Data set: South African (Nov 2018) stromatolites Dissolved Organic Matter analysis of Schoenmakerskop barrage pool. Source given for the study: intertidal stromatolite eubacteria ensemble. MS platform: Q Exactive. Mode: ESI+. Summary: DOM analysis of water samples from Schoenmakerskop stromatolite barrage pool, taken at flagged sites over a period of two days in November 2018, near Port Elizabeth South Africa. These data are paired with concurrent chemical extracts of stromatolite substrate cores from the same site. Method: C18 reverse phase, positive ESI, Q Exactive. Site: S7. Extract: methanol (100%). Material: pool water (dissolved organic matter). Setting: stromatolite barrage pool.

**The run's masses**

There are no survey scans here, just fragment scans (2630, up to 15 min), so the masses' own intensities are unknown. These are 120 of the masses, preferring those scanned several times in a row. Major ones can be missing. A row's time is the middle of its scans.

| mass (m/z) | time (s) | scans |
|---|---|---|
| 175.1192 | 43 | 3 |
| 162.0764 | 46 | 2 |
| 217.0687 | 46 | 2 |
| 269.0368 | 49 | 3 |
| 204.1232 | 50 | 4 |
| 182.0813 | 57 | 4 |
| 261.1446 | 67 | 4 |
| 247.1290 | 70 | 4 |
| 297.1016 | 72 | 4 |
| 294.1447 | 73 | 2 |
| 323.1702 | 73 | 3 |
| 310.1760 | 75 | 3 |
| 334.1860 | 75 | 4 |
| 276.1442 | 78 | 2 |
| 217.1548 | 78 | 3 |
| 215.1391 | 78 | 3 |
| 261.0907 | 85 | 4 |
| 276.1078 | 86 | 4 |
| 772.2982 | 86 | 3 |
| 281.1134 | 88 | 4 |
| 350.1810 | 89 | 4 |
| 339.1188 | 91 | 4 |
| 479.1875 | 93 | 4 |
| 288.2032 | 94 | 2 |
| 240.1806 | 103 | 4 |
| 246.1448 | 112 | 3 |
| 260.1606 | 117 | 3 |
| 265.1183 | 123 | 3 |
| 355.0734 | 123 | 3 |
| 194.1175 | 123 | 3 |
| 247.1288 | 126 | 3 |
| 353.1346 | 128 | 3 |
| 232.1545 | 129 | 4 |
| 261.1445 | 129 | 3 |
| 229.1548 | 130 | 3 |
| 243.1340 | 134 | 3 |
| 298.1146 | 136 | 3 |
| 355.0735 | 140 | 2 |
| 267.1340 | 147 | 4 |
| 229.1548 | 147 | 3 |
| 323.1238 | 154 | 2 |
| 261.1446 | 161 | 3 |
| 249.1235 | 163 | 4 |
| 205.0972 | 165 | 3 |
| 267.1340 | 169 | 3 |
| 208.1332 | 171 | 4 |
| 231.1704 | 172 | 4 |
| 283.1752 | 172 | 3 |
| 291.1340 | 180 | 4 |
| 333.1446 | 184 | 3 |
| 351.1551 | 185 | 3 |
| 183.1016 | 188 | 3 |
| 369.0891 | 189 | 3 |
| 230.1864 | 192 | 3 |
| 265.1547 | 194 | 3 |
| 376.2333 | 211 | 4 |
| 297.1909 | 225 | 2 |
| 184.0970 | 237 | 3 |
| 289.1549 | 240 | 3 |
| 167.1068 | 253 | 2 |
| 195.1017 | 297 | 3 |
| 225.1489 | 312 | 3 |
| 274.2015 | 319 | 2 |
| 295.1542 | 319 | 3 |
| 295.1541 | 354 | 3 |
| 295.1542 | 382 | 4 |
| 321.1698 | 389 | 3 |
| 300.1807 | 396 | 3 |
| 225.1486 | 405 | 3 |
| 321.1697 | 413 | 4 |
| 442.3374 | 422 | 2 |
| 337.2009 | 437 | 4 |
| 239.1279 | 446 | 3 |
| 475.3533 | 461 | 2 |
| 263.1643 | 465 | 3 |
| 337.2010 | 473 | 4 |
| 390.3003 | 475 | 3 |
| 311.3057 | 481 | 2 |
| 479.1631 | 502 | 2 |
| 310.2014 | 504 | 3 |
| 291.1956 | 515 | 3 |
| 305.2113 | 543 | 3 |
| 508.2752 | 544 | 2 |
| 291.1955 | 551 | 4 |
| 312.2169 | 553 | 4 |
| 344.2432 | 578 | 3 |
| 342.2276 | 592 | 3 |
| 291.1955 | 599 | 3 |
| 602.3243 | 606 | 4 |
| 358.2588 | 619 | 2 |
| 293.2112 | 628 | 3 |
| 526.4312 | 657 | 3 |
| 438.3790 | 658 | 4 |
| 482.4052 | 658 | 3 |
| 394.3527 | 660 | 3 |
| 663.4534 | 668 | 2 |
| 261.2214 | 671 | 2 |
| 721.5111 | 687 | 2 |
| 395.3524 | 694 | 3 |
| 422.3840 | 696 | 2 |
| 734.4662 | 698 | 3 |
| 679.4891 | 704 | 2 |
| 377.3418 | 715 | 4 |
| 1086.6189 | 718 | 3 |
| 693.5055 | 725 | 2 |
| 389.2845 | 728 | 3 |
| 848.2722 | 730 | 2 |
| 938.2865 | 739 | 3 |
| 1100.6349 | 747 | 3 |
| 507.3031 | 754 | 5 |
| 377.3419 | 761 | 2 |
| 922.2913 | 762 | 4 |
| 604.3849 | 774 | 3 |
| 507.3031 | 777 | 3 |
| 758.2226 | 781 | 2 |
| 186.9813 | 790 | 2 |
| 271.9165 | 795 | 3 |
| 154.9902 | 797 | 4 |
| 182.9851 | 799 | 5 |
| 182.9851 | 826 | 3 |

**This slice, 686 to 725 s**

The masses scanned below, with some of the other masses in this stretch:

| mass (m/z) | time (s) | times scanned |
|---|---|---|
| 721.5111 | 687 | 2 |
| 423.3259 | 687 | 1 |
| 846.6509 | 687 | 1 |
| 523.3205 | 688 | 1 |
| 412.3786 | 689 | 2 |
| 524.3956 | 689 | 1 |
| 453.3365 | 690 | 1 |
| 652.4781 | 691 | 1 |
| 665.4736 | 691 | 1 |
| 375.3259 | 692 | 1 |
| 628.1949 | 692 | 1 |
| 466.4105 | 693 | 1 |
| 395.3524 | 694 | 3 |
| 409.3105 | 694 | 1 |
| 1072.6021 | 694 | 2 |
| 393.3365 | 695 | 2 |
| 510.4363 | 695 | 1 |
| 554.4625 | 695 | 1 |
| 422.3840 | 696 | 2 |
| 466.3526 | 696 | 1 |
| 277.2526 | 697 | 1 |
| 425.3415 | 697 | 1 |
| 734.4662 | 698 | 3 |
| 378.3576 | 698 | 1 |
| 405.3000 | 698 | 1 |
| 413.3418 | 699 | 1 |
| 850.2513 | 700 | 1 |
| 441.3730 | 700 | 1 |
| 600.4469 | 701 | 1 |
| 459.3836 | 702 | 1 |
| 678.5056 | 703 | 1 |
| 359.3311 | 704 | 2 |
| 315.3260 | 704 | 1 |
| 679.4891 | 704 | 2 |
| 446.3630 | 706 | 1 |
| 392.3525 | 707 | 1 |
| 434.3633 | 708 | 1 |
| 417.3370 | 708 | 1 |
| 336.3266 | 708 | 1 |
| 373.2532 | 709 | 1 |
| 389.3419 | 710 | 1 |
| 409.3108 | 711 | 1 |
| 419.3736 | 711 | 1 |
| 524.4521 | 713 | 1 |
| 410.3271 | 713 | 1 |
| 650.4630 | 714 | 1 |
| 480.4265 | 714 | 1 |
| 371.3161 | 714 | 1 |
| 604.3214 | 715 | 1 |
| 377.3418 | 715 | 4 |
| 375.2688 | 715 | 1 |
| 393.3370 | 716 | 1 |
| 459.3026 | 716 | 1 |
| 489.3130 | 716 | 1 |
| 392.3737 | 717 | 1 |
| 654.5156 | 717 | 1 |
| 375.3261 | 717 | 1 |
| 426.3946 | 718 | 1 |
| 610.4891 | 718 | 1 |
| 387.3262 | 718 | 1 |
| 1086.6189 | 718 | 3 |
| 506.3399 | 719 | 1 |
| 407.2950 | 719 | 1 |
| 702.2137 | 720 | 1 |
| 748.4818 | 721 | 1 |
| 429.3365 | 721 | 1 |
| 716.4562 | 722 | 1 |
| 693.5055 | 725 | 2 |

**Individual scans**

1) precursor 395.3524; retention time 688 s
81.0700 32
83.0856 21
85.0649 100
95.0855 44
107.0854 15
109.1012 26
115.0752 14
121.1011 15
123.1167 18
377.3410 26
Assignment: Ion formula C25H47O3+; adduct and structure open.
Fragment ions: m/z 81.0700 C6H9+; m/z 83.0856 C6H11+; m/z 85.0649 C5H9O+; m/z 95.0855 C7H11+; m/z 107.0854 C8H11+; m/z 109.1012 C8H13+; m/z 115.0752 C6H11O2+; m/z 123.1167 C9H15+; m/z 377.3410 C25H45O2+ loss of H2O

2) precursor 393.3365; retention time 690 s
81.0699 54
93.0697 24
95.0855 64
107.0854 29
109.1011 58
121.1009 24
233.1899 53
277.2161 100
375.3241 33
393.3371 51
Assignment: Ion formula C25H45O3+; adduct and structure open.
Fragment ions: m/z 81.0699 C6H9+; m/z 93.0697 C7H9+; m/z 95.0855 C7H11+; m/z 107.0854 C8H11+; m/z 109.1011 C8H13+; m/z 233.1899 C16H25O+; m/z 277.2161 C18H29O2+; m/z 393.3371 C25H45O3+ precursor

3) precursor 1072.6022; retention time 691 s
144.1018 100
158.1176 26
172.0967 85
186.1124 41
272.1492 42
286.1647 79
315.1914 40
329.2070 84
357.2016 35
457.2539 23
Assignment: Likely formula C50H82N6O18 ([M+NH4]+, ion C50H86N7O18+). Class: Peptidomimetics.
Fragment ions: m/z 144.1018 C7H14NO2+; m/z 158.1176 C8H16NO2+; m/z 172.0967 C8H14NO3+; m/z 186.1124 C9H16NO3+; m/z 272.1492 C13H22NO5+; m/z 286.1647 C14H24NO5+; m/z 315.1914 C15H27N2O5+; m/z 329.2070 C16H29N2O5+; m/z 357.2016 C17H29N2O6+; m/z 457.2539 C22H37N2O8+

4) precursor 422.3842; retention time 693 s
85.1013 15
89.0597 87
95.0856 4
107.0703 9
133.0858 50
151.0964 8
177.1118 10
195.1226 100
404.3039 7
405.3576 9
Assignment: Likely formula C23H48O5 ([M+NH4]+, ion C23H52NO5+). Class: Organooxygen compounds.
Chance of each structure for C23H48O5 [M+NH4]+: 2-[2-[2-(2-pentadecoxyethoxy)ethoxy]ethoxy]ethanol, CCCCCCCCCCCCCCCOCCOCCOCCOCCO 0.52; not listed 0.48
Fragment ions: m/z 85.1013 C6H13+; m/z 95.0856 C7H11+; m/z 107.0703 C4H11O3+; m/z 151.0964 C6H15O4+; m/z 195.1226 C8H19O5+; m/z 405.3576 C23H49O5+ loss of NH3

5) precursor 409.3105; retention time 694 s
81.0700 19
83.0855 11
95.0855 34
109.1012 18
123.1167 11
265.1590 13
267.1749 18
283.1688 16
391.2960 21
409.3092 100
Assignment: Ion formula C28H41O2+; adduct and structure open.
Fragment ions: m/z 81.0700 C6H9+; m/z 83.0855 C6H11+; m/z 95.0855 C7H11+; m/z 109.1012 C8H13+; m/z 123.1167 C9H15+; m/z 265.1590 C19H21O+; m/z 267.1749 C19H23O+; m/z 283.1688 C19H23O2+; m/z 409.3092 C28H41O2+ precursor

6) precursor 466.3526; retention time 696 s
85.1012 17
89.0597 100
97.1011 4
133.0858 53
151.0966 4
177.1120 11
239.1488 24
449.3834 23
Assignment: Fragments with one fitting formula: 89.0597 C4H9O2+, 85.1012 C6H13+.

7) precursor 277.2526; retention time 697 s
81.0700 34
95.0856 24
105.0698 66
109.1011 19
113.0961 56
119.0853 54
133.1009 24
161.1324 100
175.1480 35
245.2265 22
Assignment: Ion formula C19H33O+; adduct and structure open.
Fragment ions: m/z 81.0700 C6H9+; m/z 95.0856 C7H11+; m/z 105.0698 C8H9+; m/z 109.1011 C8H13+; m/z 113.0961 C7H13O+; m/z 119.0853 C9H11+; m/z 161.1324 C12H17+; m/z 175.1480 C13H19+; m/z 245.2265 C18H29+ loss of CH4O

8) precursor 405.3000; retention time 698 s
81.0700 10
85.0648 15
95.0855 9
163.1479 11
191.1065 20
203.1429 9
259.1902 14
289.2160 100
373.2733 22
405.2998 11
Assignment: Ion formula C25H41O4+; adduct and structure open.
Fragment ions: m/z 81.0700 C6H9+; m/z 85.0648 C5H9O+; m/z 95.0855 C7H11+; m/z 163.1479 C12H19+; m/z 191.1065 C12H15O2+; m/z 203.1429 C14H19O+; m/z 259.1902 C14H27O4+; m/z 289.2160 C19H29O2+; m/z 373.2733 C24H37O3+ loss of CH4O; m/z 405.2998 C25H41O4+ precursor

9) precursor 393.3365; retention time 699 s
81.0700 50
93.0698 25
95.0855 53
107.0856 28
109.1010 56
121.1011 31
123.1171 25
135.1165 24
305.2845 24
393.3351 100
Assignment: Ion formula C25H45O3+; adduct and structure open.
Fragment ions: m/z 81.0700 C6H9+; m/z 93.0698 C7H9+; m/z 95.0855 C7H11+; m/z 107.0856 C8H11+; m/z 109.1010 C8H13+; m/z 123.1171 C9H15+; m/z 135.1165 C10H15+; m/z 305.2845 C21H37O+ loss of C4H8O2; m/z 393.3351 C25H45O3+ precursor

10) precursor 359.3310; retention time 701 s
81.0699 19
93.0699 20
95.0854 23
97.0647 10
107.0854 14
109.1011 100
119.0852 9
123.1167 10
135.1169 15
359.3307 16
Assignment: Ion formula C25H43O+; adduct and structure open.
Fragment ions: m/z 81.0699 C6H9+; m/z 93.0699 C7H9+; m/z 95.0854 C7H11+; m/z 97.0647 C6H9O+; m/z 107.0854 C8H11+; m/z 109.1011 C8H13+; m/z 119.0852 C9H11+; m/z 123.1167 C9H15+; m/z 135.1169 C10H15+; m/z 359.3307 C25H43O+ precursor

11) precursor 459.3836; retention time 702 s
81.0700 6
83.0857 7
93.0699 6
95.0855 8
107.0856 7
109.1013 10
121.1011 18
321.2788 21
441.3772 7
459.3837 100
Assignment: Ion formula C30H51O3+; adduct and structure open.
Fragment ions: m/z 81.0700 C6H9+; m/z 83.0857 C6H11+; m/z 93.0699 C7H9+; m/z 95.0855 C7H11+; m/z 107.0856 C8H11+; m/z 109.1013 C8H13+; m/z 321.2788 C21H37O2+; m/z 459.3837 C30H51O3+ precursor

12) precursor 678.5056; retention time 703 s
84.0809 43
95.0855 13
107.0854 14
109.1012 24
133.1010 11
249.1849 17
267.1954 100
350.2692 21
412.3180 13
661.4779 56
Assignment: The ion is best explained as C38H68N3O7+.
Fragment ions: m/z 84.0809 C5H10N+; m/z 95.0855 C7H11+; m/z 107.0854 C8H11+; m/z 109.1012 C8H13+; m/z 249.1849 C16H25O2+; m/z 267.1954 C16H27O3+; m/z 350.2692 C21H36NO3+; m/z 661.4779 C38H65N2O7+ loss of NH3

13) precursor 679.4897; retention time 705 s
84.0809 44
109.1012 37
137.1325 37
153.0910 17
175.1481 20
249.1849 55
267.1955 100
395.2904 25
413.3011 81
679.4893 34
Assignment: Best ion formula, uncertain: C38H67N2O8+.
Fragment ions: m/z 84.0809 C5H10N+; m/z 109.1012 C8H13+; m/z 137.1325 C10H17+; m/z 153.0910 C9H13O2+; m/z 175.1481 C13H19+; m/z 249.1849 C16H25O2+; m/z 267.1955 C16H27O3+; m/z 395.2904 C22H39N2O4+; m/z 413.3011 C22H41N2O5+; m/z 679.4893 C38H67N2O8+ precursor

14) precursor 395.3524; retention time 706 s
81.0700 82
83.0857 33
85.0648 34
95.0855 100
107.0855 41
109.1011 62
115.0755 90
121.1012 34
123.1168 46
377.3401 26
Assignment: Best ion formula, uncertain: C25H47O3+.
Fragment ions: m/z 81.0700 C6H9+; m/z 83.0857 C6H11+; m/z 85.0648 C5H9O+; m/z 95.0855 C7H11+; m/z 107.0855 C8H11+; m/z 109.1011 C8H13+; m/z 115.0755 C6H11O2+; m/z 123.1168 C9H15+

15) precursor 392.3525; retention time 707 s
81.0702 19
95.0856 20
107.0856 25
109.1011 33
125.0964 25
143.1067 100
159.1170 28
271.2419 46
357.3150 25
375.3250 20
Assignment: Best ion formula, uncertain: C25H46NO2+.
Fragment ions: m/z 81.0702 C6H9+; m/z 95.0856 C7H11+; m/z 107.0856 C8H11+; m/z 109.1011 C8H13+; m/z 125.0964 C8H13O+; m/z 143.1067 C8H15O2+; m/z 159.1170 C12H15+; m/z 357.3150 C25H41O+ loss of H2O + NH3; m/z 375.3250 C25H43O2+ loss of NH3

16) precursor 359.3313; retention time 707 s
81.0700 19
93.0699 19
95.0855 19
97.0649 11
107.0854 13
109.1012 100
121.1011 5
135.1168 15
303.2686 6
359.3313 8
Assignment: Ion formula C25H43O+; adduct and structure open.
Fragment ions: m/z 81.0700 C6H9+; m/z 93.0699 C7H9+; m/z 95.0855 C7H11+; m/z 97.0649 C6H9O+; m/z 107.0854 C8H11+; m/z 109.1012 C8H13+; m/z 135.1168 C10H15+; m/z 303.2686 C21H35O+ loss of C4H8; m/z 359.3313 C25H43O+ precursor

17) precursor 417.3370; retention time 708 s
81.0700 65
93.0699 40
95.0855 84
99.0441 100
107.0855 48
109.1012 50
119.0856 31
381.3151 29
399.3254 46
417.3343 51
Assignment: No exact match. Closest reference: Panaxatriol, CC1(C)CCCC(C)(C2CCC3(C)C2C(O)CC2C4(C)CCC(O)C(C)(C)C4C(O)CC23C)O1 ([M+H-H2O]+ 459.3833), shifted by -42.0470 (-C3H6). That gives C27H45O3+. Treat the relationship as a lead only.
Fragment ions: m/z 81.0700 C6H9+; m/z 93.0699 C7H9+; m/z 95.0855 C7H11+; m/z 107.0855 C8H11+; m/z 109.1012 C8H13+; m/z 119.0856 C9H11+; m/z 381.3151 C27H41O+ loss of 2 H2O; m/z 399.3254 C27H43O2+ loss of H2O; m/z 417.3343 C27H45O3+ precursor

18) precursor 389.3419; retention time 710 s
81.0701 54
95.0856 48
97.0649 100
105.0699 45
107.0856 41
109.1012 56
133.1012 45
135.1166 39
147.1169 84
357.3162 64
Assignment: Best ion formula, uncertain: C26H45O2+.
Fragment ions: m/z 81.0701 C6H9+; m/z 95.0856 C7H11+; m/z 97.0649 C6H9O+; m/z 105.0699 C8H9+; m/z 107.0856 C8H11+; m/z 109.1012 C8H13+; m/z 135.1166 C10H15+; m/z 147.1169 C11H15+

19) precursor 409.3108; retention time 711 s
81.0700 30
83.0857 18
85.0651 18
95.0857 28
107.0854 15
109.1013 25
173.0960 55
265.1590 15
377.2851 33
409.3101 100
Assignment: Ion formula C28H41O2+; adduct and structure open.
Fragment ions: m/z 81.0700 C6H9+; m/z 83.0857 C6H11+; m/z 85.0651 C5H9O+; m/z 95.0857 C7H11+; m/z 107.0854 C8H11+; m/z 109.1013 C8H13+; m/z 173.0960 C12H13O+; m/z 265.1590 C19H21O+; m/z 409.3101 C28H41O2+ precursor

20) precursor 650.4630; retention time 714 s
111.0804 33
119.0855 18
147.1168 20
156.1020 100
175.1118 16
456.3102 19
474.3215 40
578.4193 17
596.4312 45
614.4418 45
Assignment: Best ion formula, uncertain: C37H64NO8+.
Fragment ions: m/z 111.0804 C7H11O+; m/z 119.0855 C9H11+; m/z 147.1168 C11H15+; m/z 156.1020 C8H14NO2+; m/z 175.1118 C12H15O+; m/z 474.3215 C28H44NO5+; m/z 578.4193 C37H56NO4+; m/z 596.4312 C37H58NO5+ loss of 3 H2O; m/z 614.4418 C37H60NO6+ loss of 2 H2O

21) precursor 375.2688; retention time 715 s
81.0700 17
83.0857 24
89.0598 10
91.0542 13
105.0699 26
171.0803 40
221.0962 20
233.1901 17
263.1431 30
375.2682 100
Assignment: Best ion formula, uncertain: C27H35O+. A better scan would help confirm this.
Fragment ions: m/z 81.0700 C6H9+; m/z 83.0857 C6H11+; m/z 91.0542 C7H7+; m/z 105.0699 C8H9+; m/z 171.0803 C12H11O+; m/z 221.0962 C16H13O+; m/z 233.1901 C16H25O+; m/z 263.1431 C19H19O+; m/z 375.2682 C27H35O+ precursor

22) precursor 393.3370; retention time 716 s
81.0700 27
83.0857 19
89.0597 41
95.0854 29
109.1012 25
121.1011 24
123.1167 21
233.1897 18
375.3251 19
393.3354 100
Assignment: Ion formula C25H45O3+; adduct and structure open.
Fragment ions: m/z 81.0700 C6H9+; m/z 83.0857 C6H11+; m/z 95.0854 C7H11+; m/z 109.1012 C8H13+; m/z 123.1167 C9H15+; m/z 233.1897 C16H25O+; m/z 375.3251 C25H43O2+ loss of H2O; m/z 393.3354 C25H45O3+ precursor

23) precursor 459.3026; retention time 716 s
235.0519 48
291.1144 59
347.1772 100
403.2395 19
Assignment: Likely formula C28H43O3P ([M+H]+, ion C28H44O3P+).
Chance of each structure for C28H43O3P [M+H]+: bis(2,4-ditert-butylphenyl) hydrogen phosphite, CC(C)(C)c1ccc(OP(O)Oc2ccc(C(C)(C)C)cc2C(C)(C)C)c(C(C)(C)C)c1 0.49; bis(3,5-ditert-butylphenyl) hydrogen phosphite, CC(C)(C)c1cc(OP(O)Oc2cc(C(C)(C)C)cc(C(C)(C)C)c2)cc(C(C)(C)C)c1 0.03; bis(3,4-ditert-butylphenyl) hydrogen phosphite, CC(C)(C)c1ccc(OP(O)Oc2ccc(C(C)(C)C)c(C(C)(C)C)c2)cc1C(C)(C)C 0.03; not listed 0.45
Fragment ions: m/z 235.0519 C12H12O3P+; m/z 291.1144 C16H20O3P+; m/z 347.1772 C20H28O3P+; m/z 403.2395 C24H36O3P+ loss of C4H8

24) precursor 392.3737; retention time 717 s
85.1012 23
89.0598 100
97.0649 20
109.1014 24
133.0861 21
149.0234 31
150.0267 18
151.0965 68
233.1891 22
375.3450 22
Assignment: Likely formula C22H46O4 ([M+NH4]+, ion C22H50NO4+).
Chance of each structure for C22H46O4 [M+NH4]+: 2-[2-(2-hexadecoxyethoxy)ethoxy]ethanol, CCCCCCCCCCCCCCCCOCCOCCOCCO 0.38; 2-(3-hexadecoxy-2-methoxypropoxy)ethanol, CCCCCCCCCCCCCCCCOCC(COCCO)OC 0.04; not listed 0.58
Fragment ions: m/z 85.1012 C6H13+; m/z 97.0649 C6H9O+; m/z 109.1014 C8H13+; m/z 151.0965 C6H15O4+

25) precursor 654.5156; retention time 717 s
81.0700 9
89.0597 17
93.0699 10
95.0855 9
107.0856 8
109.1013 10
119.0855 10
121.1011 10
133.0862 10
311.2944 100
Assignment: Likely formula C34H68O10 ([M+NH4]+, ion C34H72NO10+).
Chance of each structure for C34H68O10 [M+NH4]+: CCCCCCCCCCCCCCCCCC(=O)OCCOCCOCCOCCOCCOCCOCCOCCO 0.26; not listed 0.74
Fragment ions: m/z 81.0700 C6H9+; m/z 93.0699 C7H9+; m/z 95.0855 C7H11+; m/z 107.0856 C8H11+; m/z 109.1013 C8H13+; m/z 119.0855 C9H11+; m/z 311.2944 C20H39O2+

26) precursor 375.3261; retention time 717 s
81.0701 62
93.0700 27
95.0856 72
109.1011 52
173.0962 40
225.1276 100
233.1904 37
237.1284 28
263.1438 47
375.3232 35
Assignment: Best ion formula, uncertain: C25H43O2+.
Fragment ions: m/z 81.0701 C6H9+; m/z 93.0700 C7H9+; m/z 95.0856 C7H11+; m/z 109.1011 C8H13+; m/z 173.0962 C12H13O+; m/z 233.1904 C16H25O+; m/z 375.3232 C25H43O2+ precursor

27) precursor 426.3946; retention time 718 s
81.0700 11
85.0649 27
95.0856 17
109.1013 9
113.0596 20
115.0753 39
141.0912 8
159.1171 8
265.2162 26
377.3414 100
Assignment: Best ion formula, uncertain: C26H52NO3+.
Fragment ions: m/z 81.0700 C6H9+; m/z 85.0649 C5H9O+; m/z 95.0856 C7H11+; m/z 109.1013 C8H13+; m/z 113.0596 C6H9O2+; m/z 115.0753 C6H11O2+; m/z 141.0912 C8H13O2+; m/z 159.1171 C12H15+; m/z 377.3414 C25H45O2+

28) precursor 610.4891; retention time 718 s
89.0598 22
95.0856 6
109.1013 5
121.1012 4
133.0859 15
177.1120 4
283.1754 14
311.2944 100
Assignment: Likely formula C32H64O9 ([M+NH4]+, ion C32H68NO9+).
Chance of each structure for C32H64O9 [M+NH4]+: CCCCCCCCCCCCCCCCCC(=O)OCCOCCOCCOCCOCCOCCOCCO 0.48; not listed 0.52
Fragment ions: m/z 95.0856 C7H11+; m/z 109.1013 C8H13+; m/z 283.1754 C12H27O7+; m/z 311.2944 C20H39O2+

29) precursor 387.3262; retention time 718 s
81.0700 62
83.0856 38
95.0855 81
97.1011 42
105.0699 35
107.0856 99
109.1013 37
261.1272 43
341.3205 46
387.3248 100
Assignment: Ion formula C26H43O2+; adduct and structure open.
Fragment ions: m/z 81.0700 C6H9+; m/z 83.0856 C6H11+; m/z 95.0855 C7H11+; m/z 97.1011 C7H13+; m/z 105.0699 C8H9+; m/z 107.0856 C8H11+; m/z 109.1013 C8H13+; m/z 341.3205 C25H41+ loss of CH2O2; m/z 387.3248 C26H43O2+ precursor

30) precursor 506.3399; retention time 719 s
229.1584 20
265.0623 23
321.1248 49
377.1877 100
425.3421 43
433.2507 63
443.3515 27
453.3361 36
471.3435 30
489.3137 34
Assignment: Best ion formula, uncertain: C29H49NO4P+. This ion alone may not settle the call.
Fragment ions: m/z 229.1584 C16H21O+; m/z 265.0623 C13H14O4P+; m/z 321.1248 C17H22O4P+; m/z 377.1877 C21H30O4P+; m/z 433.2507 C25H38O4P+ loss of C4H11N; m/z 453.3361 C26H48NO3P+•; m/z 489.3137 C29H46O4P+ loss of NH3

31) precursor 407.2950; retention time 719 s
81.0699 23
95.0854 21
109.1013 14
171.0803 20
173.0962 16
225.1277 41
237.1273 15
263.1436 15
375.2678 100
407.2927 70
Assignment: Best ion formula, uncertain: C28H39O2+. This ion alone may not settle the call.
Fragment ions: m/z 81.0699 C6H9+; m/z 95.0854 C7H11+; m/z 109.1013 C8H13+; m/z 171.0803 C12H11O+; m/z 173.0962 C12H13O+; m/z 225.1277 C16H17O+; m/z 237.1273 C17H17O+; m/z 263.1436 C19H19O+; m/z 375.2678 C27H35O+ loss of CH4O; m/z 407.2927 C28H39O2+ precursor

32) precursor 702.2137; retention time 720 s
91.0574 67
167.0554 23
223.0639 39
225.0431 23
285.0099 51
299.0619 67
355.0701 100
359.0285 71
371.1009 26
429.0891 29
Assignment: Likely siloxane background ion.

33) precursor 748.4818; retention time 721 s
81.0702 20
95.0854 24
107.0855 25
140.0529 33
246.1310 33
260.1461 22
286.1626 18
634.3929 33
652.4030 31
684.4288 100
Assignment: Formula candidates: C42H70NO8S+ 0.16. Fragments with one fitting formula: 107.0855 C8H11+, 95.0854 C7H11+, 81.0702 C6H9+.

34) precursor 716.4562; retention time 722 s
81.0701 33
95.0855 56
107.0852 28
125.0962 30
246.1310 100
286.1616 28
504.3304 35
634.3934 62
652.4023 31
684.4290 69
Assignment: Formula candidates: C41H66NO7S+ 0.10. Neutral losses: CH4O to 684.4290. Fragments with one fitting formula: 125.0962 C8H13O+, 107.0852 C8H11+, 95.0855 C7H11+, 81.0701 C6H9+.

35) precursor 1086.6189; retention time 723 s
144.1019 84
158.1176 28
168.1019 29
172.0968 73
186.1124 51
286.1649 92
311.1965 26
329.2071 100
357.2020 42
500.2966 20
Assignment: Tentatively CCC1NC(=O)C(C)OC(=O)C(C(C)C)NC(=O)C(C(C)C)OC(=O)C(C(C)C)NC(=O)C(C)OC(=O)C(C(C)C)NC(=O)C(C(C)C)OC(=O)C(C(C)C)NC(=O)C(C)OC(=O)C(C)NC(=O)C(C(C)C)OC1=O or a related isomer (C51H84N6O18, [M+NH4]+).
Fragment ions: m/z 144.1019 C7H14NO2+; m/z 158.1176 C8H16NO2+; m/z 168.1019 C9H14NO2+; m/z 172.0968 C8H14NO3+; m/z 186.1124 C9H16NO3+; m/z 286.1649 C14H24NO5+; m/z 311.1965 C16H27N2O4+; m/z 329.2071 C16H29N2O5+; m/z 357.2020 C17H29N2O6+

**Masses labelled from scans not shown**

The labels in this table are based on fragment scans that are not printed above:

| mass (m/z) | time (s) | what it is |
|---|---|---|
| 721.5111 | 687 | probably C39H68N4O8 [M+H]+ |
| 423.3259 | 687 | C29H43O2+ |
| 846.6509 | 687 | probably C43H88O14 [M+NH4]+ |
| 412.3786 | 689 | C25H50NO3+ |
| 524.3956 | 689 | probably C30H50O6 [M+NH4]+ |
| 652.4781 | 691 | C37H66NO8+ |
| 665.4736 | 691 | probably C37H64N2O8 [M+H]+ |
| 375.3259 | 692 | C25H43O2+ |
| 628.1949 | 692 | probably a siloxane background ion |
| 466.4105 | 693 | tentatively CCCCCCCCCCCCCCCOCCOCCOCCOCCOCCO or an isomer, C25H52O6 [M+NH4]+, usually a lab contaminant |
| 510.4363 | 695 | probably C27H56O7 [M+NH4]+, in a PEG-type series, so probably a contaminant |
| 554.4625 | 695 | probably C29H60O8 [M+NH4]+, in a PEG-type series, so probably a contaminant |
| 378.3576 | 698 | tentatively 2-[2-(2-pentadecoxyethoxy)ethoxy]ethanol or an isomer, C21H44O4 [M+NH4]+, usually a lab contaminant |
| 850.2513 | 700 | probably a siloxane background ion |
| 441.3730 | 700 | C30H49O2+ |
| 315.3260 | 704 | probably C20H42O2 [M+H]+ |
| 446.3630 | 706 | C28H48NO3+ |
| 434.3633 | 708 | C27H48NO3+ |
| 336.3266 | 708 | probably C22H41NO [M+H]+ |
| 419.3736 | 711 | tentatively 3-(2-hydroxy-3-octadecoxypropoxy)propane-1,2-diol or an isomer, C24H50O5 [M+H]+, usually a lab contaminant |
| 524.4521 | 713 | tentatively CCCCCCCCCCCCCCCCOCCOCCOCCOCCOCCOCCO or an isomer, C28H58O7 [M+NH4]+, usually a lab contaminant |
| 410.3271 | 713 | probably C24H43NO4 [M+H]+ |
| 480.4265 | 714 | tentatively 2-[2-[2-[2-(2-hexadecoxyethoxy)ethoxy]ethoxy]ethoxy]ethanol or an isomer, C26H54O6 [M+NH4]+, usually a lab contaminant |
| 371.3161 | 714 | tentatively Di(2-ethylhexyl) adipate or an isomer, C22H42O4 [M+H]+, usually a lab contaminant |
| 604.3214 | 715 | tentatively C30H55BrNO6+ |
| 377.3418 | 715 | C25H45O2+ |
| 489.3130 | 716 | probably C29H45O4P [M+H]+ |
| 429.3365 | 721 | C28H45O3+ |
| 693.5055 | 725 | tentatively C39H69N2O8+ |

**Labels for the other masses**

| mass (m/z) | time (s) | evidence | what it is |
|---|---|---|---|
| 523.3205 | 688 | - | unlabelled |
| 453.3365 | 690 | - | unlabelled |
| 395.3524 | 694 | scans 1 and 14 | C25H47O3+ |
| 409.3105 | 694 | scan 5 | C28H41O2+ |
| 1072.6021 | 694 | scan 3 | probably C50H82N6O18 [M+NH4]+ |
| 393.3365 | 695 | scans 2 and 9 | C25H45O3+ |
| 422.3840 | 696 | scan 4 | probably C23H48O5 [M+NH4]+, in a PEG-type series, so probably a contaminant |
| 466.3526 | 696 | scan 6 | unlabelled |
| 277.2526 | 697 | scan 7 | C19H33O+ |
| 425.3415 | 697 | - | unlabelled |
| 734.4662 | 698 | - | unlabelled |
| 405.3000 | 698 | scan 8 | C25H41O4+ |
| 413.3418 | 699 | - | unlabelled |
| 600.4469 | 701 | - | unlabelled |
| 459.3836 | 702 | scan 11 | C30H51O3+ |
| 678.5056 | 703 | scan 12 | C38H68N3O7+ |
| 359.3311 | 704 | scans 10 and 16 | C25H43O+ |
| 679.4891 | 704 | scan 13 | tentatively C38H67N2O8+ |
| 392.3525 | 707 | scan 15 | tentatively C25H46NO2+ |
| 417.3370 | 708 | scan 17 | C27H45O3+ |
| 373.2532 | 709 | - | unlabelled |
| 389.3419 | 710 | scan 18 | tentatively C26H45O2+ |
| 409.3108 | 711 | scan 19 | C28H41O2+ |
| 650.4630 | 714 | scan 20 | tentatively C37H64NO8+ |
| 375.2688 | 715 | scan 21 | tentatively C27H35O+ |
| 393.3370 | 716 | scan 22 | C25H45O3+ |
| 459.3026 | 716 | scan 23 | probably C28H43O3P [M+H]+ |
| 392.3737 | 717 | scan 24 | probably C22H46O4 [M+NH4]+ |
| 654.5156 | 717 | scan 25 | probably C34H68O10 [M+NH4]+ |
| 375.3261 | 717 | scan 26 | tentatively C25H43O2+ |
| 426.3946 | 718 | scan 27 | tentatively C26H52NO3+ |
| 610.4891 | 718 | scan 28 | probably C32H64O9 [M+NH4]+ |
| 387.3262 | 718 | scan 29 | C26H43O2+ |
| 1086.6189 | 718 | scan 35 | tentatively CCC1NC(=O)C(C)OC(=O)C(C(C)C)NC(=O)C(C(C)C)OC(=O)C(C(C)C)NC(=O)C(C)OC(=O)C(C(C)C)NC(=O)C(C(C)C)OC(=O)C(C(C)C)NC(=O)C(C)OC(=O)C(C)NC(=O)C(C(C)C)OC1=O or an isomer, C51H84N6O18 [M+NH4]+ |
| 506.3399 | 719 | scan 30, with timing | probably [M+NH4]+ of the molecule that gives 489.3130 (C29H45O4P) |
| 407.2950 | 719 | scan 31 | tentatively C28H39O2+ |
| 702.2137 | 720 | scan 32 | probably a siloxane background ion |
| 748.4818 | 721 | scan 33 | unlabelled |
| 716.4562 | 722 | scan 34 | unlabelled |

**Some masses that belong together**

- At 716 s, 2 masses probably come from one molecule, C29H45O4P: 489.3130 [M+H]+ and 506.3399 [M+NH4]+.